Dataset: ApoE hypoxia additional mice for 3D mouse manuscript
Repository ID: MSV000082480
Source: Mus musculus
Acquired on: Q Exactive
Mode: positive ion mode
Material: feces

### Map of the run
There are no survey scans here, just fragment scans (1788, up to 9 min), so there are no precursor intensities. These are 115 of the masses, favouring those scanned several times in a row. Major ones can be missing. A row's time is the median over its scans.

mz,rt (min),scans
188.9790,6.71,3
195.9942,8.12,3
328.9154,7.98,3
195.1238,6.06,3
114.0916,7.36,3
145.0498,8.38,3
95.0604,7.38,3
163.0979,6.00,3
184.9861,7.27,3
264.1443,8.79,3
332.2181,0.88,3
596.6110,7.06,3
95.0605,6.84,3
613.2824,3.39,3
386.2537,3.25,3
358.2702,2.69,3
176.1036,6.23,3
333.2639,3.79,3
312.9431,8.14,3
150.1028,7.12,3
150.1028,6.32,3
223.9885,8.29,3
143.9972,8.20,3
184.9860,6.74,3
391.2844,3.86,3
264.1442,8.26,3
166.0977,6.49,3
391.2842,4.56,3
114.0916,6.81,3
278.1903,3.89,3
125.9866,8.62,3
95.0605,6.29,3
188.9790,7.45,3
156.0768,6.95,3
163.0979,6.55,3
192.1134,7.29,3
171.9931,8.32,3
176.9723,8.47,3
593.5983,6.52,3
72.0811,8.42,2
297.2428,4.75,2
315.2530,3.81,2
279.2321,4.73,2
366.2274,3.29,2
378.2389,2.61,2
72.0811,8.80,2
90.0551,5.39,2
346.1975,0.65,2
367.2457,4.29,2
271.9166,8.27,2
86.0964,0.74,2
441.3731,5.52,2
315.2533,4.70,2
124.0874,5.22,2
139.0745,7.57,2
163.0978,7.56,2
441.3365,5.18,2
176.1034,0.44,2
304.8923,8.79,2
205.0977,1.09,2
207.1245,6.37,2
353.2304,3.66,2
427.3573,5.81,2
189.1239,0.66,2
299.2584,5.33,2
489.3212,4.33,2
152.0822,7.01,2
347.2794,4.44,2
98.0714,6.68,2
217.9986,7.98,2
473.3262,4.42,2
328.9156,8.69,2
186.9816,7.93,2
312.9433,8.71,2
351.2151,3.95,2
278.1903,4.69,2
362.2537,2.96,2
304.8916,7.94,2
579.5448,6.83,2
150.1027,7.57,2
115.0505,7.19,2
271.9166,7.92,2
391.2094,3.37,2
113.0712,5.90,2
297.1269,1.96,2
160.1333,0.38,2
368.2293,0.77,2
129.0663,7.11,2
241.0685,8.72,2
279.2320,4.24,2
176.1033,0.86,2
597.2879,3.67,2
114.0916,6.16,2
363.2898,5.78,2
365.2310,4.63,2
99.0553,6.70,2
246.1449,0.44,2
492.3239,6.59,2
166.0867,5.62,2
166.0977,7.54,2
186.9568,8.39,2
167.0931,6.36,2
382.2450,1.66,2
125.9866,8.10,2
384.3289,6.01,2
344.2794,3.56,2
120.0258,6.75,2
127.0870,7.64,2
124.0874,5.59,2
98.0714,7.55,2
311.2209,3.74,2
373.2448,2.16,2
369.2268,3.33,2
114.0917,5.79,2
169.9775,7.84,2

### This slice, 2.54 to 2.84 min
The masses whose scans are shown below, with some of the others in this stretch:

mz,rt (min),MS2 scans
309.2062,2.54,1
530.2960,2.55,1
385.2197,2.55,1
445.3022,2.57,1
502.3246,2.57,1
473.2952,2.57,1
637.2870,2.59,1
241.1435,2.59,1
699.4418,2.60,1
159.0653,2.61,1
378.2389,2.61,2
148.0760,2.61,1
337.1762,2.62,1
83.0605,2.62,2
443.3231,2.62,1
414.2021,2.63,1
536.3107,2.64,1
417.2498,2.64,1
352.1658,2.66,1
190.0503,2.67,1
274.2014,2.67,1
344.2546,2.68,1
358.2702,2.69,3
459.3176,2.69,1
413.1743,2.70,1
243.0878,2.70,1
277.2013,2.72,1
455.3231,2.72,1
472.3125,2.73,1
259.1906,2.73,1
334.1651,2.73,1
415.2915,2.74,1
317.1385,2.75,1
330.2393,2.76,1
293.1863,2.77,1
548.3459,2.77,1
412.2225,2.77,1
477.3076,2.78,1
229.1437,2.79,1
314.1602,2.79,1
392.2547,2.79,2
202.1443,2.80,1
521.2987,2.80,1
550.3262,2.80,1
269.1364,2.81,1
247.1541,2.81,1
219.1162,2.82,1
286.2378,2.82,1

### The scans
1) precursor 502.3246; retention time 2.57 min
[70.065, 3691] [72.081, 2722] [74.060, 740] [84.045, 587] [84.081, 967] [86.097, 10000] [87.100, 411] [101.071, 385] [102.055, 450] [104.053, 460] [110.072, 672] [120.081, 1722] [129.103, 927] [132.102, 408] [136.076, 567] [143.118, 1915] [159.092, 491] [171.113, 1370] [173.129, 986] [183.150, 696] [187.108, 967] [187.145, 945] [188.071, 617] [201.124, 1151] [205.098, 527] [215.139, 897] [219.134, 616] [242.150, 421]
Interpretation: Tentative composition C23H44N5O7+. Estimated probability 0.69.

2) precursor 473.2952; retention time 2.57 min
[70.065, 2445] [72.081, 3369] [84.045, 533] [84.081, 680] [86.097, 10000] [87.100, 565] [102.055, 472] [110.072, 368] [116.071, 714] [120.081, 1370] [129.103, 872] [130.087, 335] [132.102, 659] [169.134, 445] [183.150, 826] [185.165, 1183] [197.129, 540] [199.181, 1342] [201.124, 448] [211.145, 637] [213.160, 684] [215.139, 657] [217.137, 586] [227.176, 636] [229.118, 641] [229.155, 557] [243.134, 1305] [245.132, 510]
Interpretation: By mass alone: 129.103 C6H13N2O+, 120.081 C8H10N+, 86.097 C5H12N+, 72.081 C4H10N+, 70.065 C4H8N+. Often a marker: 86.097 (leucine or isoleucine immonium), 70.065 (proline immonium); isomers are possible.

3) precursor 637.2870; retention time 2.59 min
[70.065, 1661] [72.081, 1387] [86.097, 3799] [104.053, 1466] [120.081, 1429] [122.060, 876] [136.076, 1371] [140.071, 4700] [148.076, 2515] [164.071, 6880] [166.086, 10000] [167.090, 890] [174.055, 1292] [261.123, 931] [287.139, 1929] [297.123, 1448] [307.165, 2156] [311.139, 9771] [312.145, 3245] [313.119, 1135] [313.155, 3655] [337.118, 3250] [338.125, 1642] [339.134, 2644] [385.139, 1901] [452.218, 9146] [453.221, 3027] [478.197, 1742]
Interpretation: Tentative composition C33H41N4O9+. Estimated probability 0.74.

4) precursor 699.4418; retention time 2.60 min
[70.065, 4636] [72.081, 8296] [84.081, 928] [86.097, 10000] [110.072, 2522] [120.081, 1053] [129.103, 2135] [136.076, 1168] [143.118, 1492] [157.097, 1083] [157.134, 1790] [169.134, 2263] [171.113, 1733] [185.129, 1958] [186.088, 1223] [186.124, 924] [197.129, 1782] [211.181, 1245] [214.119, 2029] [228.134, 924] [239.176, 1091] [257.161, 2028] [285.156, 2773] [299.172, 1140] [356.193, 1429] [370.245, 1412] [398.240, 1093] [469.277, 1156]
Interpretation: By mass alone: 169.134 C9H17N2O+, 110.072 C5H8N3+, 86.097 C5H12N+, 72.081 C4H10N+, 70.065 C4H8N+. Often a marker: 110.072 (histidine immonium), 86.097 (leucine or isoleucine immonium), 70.065 (proline immonium); isomers are possible.

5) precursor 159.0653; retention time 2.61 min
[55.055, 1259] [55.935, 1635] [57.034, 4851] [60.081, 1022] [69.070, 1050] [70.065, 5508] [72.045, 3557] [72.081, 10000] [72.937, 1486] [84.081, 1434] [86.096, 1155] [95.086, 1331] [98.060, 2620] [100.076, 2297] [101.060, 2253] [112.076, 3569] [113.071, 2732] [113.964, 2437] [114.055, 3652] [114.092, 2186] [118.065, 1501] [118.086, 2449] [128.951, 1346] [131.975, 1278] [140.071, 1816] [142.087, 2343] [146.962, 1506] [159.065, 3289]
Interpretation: By mass alone: 114.055 C5H8NO2+, 113.071 C5H9N2O+, 101.060 C5H9O2+, 98.060 C5H8NO+, 57.034 C3H5O+.

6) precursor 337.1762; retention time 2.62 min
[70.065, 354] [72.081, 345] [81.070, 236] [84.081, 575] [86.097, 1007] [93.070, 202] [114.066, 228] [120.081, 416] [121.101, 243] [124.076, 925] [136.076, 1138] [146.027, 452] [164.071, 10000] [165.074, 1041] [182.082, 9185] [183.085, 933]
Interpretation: Likely formula C17H24N2O5 ([M+H]+, ion C17H25N2O5+). Another ion of the same compound would help confirm this. Estimated probability 0.72.

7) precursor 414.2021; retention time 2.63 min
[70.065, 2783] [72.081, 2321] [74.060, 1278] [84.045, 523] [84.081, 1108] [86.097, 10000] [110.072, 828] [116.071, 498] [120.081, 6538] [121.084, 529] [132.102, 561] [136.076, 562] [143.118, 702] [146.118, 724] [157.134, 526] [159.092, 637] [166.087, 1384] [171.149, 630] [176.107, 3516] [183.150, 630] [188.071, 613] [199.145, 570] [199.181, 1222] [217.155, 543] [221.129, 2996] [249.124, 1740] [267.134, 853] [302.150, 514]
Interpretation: Tentatively Phe-Thr-Phe, CC(O)C(NC(=O)C(N)Cc1ccccc1)C(=O)NC(Cc1ccccc1)C(=O)O or a related isomer (C22H27N3O5, [M+H]+). Estimated probability 0.52. Likely class: Polypeptides.
Chance of each structure for C22H27N3O5 [M+H]+:
Phe-Thr-Phe, CC(O)C(NC(=O)C(N)Cc1ccccc1)C(=O)NC(Cc1ccccc1)C(=O)O: 11%
Thr-Phe-Phe, CC(O)C(N)C(=O)NC(Cc1ccccc1)C(=O)NC(Cc1ccccc1)C(=O)O: 3%
none of these: 86%

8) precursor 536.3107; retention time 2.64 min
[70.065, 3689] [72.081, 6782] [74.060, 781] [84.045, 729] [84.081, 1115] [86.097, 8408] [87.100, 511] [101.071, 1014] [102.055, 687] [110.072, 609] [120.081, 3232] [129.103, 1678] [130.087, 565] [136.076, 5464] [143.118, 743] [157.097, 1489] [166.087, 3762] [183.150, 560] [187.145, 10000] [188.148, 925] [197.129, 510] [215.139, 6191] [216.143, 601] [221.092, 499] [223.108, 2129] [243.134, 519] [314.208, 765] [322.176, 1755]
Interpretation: Likely formula C26H41N5O7 ([M+H]+, ion C26H42N5O7+). Estimated probability 0.74.

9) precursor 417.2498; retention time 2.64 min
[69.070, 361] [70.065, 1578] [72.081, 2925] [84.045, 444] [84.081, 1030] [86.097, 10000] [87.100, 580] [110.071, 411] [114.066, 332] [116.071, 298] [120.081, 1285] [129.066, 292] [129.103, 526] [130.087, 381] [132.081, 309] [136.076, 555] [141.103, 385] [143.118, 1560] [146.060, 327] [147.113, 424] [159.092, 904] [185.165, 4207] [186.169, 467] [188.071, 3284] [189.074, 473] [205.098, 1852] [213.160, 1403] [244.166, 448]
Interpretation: Tentatively CCC(C)C(N)C(=O)NC(C(=O)NC(Cc1c[nH]c2ccccc12)C(=O)O)C(C)C or a related isomer (C22H32N4O4, [M+H]+). Estimated probability 0.53. Likely class: Polypeptides.
Chance of each structure for C22H32N4O4 [M+H]+:
CCC(C)C(N)C(=O)NC(C(=O)NC(Cc1c[nH]c2ccccc12)C(=O)O)C(C)C: 15%
CCC(C)C(NC(=O)C(N)C(C)C)C(=O)NC(Cc1c[nH]c2ccccc12)C(=O)O: 8%
CC(C)CC(N)C(=O)NC(C(=O)NC(Cc1c[nH]c2ccccc12)C(=O)O)C(C)C: 8%
none of these: 69%

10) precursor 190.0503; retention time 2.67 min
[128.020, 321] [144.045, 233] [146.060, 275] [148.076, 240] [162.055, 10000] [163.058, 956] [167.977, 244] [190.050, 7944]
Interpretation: Losses from the precursor: CO to 162.055. Tentatively Kynurenic acid, O=C(O)c1cc(=O)c2ccccc2[nH]1 (C10H7NO3, [M+H]+). Estimated probability 0.55. Likely class: Quinolines and derivatives.
Chance of each structure for C10H7NO3 [M+H]+:
Kynurenic acid, O=C(O)c1cc(=O)c2ccccc2[nH]1: 55%
8-hydroxy-2-quinolinecarboxylic acid, O=C(O)c1ccc2cccc(O)c2n1: 5%
none of these: 40%

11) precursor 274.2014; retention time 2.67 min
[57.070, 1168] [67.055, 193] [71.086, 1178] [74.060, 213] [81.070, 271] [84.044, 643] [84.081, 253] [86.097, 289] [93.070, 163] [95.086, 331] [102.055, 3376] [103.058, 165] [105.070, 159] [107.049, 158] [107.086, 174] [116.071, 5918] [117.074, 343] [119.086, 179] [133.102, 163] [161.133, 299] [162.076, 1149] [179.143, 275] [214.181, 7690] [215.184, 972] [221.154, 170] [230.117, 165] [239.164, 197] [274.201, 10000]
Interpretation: Losses from the precursor: C2H4O2 to 214.181. Likely formula C14H27NO4 ([M+H]+, ion C14H28NO4+). Estimated probability 0.88. Likely class: Carboxylic acids and derivatives.

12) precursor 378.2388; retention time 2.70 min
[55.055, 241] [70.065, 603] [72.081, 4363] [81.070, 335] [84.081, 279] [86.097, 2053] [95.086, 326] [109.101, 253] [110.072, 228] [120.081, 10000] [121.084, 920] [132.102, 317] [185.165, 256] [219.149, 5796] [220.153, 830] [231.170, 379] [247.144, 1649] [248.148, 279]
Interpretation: Tentatively Phe-Leu-Val, CC(C)CC(NC(=O)C(N)Cc1ccccc1)C(=O)NC(C(=O)O)C(C)C or a related isomer (C20H31N3O4, [M+H]+). Estimated probability 0.53. Likely class: Polypeptides.

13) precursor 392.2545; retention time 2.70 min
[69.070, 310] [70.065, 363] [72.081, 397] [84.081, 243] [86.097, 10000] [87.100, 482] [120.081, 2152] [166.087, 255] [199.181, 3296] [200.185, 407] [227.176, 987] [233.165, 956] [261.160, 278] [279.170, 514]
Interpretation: Likely formula C21H33N3O4 ([M+H]+, ion C21H34N3O4+). Estimated probability 0.98. Likely class: Polypeptides.
Chance of each structure for C21H33N3O4 [M+H]+:
Leu-Leu-Phe, CC(C)CC(N)C(=O)NC(CC(C)C)C(=O)NC(Cc1ccccc1)C(=O)O: 14%
Ile-Leu-Phe, CCC(C)C(N)C(=O)NC(CC(C)C)C(=O)NC(Cc1ccccc1)C(=O)O: 5%
Ile-Ile-Phe, CCC(C)C(N)C(=O)NC(C(=O)NC(Cc1ccccc1)C(=O)O)C(C)CC: 4%
Leu-Ile-Phe, CCC(C)C(NC(=O)C(N)CC(C)C)C(=O)NC(Cc1ccccc1)C(=O)O: 3%
none of these: 74%

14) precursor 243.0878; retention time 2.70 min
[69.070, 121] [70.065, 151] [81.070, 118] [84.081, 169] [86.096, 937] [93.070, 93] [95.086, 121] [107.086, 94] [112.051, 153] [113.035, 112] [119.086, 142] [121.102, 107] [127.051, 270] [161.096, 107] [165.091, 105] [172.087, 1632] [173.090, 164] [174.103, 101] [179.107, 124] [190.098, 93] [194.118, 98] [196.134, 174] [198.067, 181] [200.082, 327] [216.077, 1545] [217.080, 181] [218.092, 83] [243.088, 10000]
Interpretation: Losses from the precursor: HCN to 216.077, HNCO to 200.082, CH3NO to 198.067. Tentatively lumichrome, Cc1cc2nc3[nH]c(=O)[nH]c(=O)c3nc2cc1C (C12H10N4O2, [M+H]+). Estimated probability 0.58. Likely class: Pteridines and derivatives.
Chance of each structure for C12H10N4O2 [M+H]+:
lumichrome, Cc1cc2nc3[nH]c(=O)[nH]c(=O)c3nc2cc1C: 58%
1,8-dimethylbenzo[g]pteridine-2,4-dione, Cc1ccc2nc3c(=O)[nH]c(=O)n(C)c3nc2c1: 4%
none of these: 38%

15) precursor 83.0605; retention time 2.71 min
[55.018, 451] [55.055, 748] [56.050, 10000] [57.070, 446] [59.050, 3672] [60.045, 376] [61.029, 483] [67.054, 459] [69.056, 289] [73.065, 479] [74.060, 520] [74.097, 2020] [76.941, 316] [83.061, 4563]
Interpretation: Losses from the precursor: HCN to 56.050. Tentatively Fomepizole, Cc1cn[nH]c1 (C4H6N2, [M+H]+). Estimated probability 0.63. Likely class: Azoles.
Chance of each structure for C4H6N2 [M+H]+:
Fomepizole, Cc1cn[nH]c1: 63%
4-methylimidazole, Cc1cnc[nH]1: 6%
none of these: 31%

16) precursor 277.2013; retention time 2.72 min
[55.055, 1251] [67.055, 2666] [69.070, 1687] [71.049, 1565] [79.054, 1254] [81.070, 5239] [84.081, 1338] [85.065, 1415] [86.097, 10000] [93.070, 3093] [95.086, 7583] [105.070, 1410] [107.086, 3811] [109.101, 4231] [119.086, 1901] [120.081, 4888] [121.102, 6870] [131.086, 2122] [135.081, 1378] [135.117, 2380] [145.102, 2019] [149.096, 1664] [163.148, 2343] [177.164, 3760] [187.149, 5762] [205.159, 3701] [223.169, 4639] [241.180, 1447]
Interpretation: Losses from the precursor: 2 H2O to 241.180, 3 H2O to 223.169. By mass alone: 120.081 C8H10N+, 86.097 C5H12N+, 71.049 C4H7O+, 69.070 C5H9+, 67.055 C5H7+. Often a marker: 120.081 (phenylalanine immonium), 86.097 (leucine or isoleucine immonium); isomers are possible.

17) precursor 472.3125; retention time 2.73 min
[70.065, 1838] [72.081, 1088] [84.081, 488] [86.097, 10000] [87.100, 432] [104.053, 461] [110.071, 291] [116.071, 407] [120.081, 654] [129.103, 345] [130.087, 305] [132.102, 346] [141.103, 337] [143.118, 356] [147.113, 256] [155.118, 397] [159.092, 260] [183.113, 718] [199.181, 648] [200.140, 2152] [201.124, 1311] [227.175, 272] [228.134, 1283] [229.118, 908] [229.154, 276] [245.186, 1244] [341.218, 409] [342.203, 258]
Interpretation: Likely formula C22H41N5O6 ([M+H]+, ion C22H42N5O6+). Estimated probability 0.90.

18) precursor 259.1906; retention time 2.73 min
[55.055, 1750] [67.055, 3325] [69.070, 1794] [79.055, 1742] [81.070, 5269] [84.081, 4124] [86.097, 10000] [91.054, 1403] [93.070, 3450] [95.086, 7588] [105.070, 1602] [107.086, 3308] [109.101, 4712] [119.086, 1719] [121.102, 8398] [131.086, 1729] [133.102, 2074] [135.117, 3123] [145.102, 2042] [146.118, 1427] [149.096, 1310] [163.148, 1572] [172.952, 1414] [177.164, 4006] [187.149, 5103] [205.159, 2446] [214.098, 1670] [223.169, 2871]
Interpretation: Losses from the precursor: 2 H2O to 223.169, 3 H2O to 205.159. By mass alone: 109.101 C8H13+, 95.086 C7H11+, 86.097 C5H12N+, 84.081 C5H10N+, 81.070 C6H9+. Often a marker: 86.097 (leucine or isoleucine immonium), 84.081 (lysine or pipecolate immonium); isomers are possible.

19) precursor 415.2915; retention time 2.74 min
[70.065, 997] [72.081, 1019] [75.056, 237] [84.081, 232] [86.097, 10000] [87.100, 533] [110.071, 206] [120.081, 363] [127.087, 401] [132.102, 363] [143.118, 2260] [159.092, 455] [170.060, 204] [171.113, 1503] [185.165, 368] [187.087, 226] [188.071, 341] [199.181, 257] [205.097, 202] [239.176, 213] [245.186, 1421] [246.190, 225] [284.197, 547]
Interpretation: Tentatively CC(C)CC(NC(=O)C(CC(C)C)NC(=O)C(NC(=O)C(C)N)C(C)C)C(=O)O or a related isomer (C20H38N4O5, [M+H]+). Estimated probability 0.51. Likely class: Polypeptides.

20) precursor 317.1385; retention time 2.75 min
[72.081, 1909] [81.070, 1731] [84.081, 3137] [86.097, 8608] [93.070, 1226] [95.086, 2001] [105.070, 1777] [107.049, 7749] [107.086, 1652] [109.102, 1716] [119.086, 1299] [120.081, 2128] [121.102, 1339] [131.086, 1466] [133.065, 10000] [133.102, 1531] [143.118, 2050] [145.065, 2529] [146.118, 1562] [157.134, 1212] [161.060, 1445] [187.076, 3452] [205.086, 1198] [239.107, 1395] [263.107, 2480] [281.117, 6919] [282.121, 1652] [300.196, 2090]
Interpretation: Losses from the precursor: 2 H2O to 281.117, 3 H2O to 263.107. By mass alone: 143.118 C7H15N2O+, 120.081 C8H10N+, 107.049 C7H7O+, 86.097 C5H12N+, 84.081 C5H10N+. Often a marker: 120.081 (phenylalanine immonium), 86.097 (leucine or isoleucine immonium), 84.081 (lysine or pipecolate immonium); isomers are possible.

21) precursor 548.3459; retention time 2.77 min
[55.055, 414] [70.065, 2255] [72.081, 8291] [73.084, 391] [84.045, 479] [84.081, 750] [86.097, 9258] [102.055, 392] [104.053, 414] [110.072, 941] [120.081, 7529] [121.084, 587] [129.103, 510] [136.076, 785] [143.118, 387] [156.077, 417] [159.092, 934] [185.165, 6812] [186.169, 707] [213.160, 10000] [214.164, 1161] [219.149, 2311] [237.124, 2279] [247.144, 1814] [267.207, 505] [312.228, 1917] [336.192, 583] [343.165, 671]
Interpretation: Likely formula C28H45N5O6 ([M+H]+, ion C28H46N5O6+). Estimated probability 0.86.

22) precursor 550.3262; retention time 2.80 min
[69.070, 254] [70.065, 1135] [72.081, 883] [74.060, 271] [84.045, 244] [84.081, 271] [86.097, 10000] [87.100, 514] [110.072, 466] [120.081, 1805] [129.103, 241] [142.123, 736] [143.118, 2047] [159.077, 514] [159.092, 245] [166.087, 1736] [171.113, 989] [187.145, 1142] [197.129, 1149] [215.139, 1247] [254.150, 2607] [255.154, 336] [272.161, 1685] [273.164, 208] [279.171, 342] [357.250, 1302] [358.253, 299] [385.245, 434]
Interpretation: By mass alone: 171.113 C8H15N2O2+, 143.118 C7H15N2O+, 120.081 C8H10N+, 86.097 C5H12N+, 70.065 C4H8N+. Often a marker: 120.081 (phenylalanine immonium), 86.097 (leucine or isoleucine immonium); isomers are possible.

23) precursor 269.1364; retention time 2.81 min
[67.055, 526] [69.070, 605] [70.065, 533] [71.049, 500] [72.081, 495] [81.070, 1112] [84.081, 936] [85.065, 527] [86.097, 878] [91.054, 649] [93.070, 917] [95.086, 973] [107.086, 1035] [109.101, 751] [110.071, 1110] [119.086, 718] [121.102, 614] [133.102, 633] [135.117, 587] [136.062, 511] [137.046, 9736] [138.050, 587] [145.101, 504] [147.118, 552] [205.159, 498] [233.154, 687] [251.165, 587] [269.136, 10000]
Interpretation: The ion is C12H22NaO5+. Another ion of the same compound would help confirm this.

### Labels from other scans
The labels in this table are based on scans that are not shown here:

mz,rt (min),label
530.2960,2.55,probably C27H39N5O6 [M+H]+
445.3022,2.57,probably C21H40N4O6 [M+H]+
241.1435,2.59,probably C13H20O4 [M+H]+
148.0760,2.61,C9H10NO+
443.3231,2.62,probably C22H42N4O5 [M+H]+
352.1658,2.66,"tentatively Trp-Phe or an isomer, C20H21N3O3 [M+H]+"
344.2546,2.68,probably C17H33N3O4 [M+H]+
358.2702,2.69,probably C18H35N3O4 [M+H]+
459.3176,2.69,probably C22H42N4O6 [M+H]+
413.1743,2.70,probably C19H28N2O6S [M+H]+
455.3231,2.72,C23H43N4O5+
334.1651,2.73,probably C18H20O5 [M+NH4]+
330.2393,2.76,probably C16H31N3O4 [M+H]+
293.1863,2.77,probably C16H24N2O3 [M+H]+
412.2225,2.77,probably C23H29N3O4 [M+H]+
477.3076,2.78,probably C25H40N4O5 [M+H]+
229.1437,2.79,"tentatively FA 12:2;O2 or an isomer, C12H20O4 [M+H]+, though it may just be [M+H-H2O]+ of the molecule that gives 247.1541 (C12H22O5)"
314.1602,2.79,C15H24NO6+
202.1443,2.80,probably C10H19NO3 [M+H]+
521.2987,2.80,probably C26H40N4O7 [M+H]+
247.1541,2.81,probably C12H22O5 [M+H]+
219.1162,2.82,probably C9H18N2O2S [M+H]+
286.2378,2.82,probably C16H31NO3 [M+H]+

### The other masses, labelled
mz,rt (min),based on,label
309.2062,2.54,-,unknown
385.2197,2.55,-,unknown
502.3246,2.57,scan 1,tentatively C23H44N5O7+
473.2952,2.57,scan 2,unknown
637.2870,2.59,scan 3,tentatively C33H41N4O9+
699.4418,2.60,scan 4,unknown
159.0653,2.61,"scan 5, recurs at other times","unknown (perhaps background, or a peak's tail)"
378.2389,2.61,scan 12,"tentatively Phe-Leu-Val or an isomer, C20H31N3O4 [M+H]+"
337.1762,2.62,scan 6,probably C17H24N2O5 [M+H]+
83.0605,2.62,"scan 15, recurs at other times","tentatively Fomepizole, C4H6N2 [M+H]+ (perhaps background, or a peak's tail)"
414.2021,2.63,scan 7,"tentatively Phe-Thr-Phe or an isomer, C22H27N3O5 [M+H]+"
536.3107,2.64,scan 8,probably C26H41N5O7 [M+H]+
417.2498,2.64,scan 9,"tentatively CCC(C)C(N)C(=O)NC(C(=O)NC(Cc1c[nH]c2ccccc12)C(=O)O)C(C)C or an isomer, C22H32N4O4 [M+H]+"
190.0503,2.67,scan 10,"tentatively Kynurenic acid, C10H7NO3 [M+H]+"
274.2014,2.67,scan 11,probably C14H27NO4 [M+H]+
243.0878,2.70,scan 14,"tentatively lumichrome, C12H10N4O2 [M+H]+"
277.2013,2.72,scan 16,unknown
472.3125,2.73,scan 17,probably C22H41N5O6 [M+H]+
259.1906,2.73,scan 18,unknown
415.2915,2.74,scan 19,"tentatively CC(C)CC(NC(=O)C(CC(C)C)NC(=O)C(NC(=O)C(C)N)C(C)C)C(=O)O or an isomer, C20H38N4O5 [M+H]+"
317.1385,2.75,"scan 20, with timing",probably [M+H]+ of the molecule that gives 334.1651 (C18H20O5)
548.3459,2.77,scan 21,probably C28H45N5O6 [M+H]+
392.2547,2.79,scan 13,probably C21H33N3O4 [M+H]+
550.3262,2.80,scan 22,unknown
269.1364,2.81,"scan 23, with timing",probably [M+Na]+ of the molecule that gives 247.1541 (C12H22O5)

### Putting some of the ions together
- At 2.73 min, 2 masses probably come from one molecule, C18H20O5: 334.1651 [M+NH4]+ and 317.1385 [M+H]+.
- At 2.81 min, 2 masses probably come from one molecule, C12H22O5: 247.1541 [M+H]+ and 269.1364 [M+Na]+.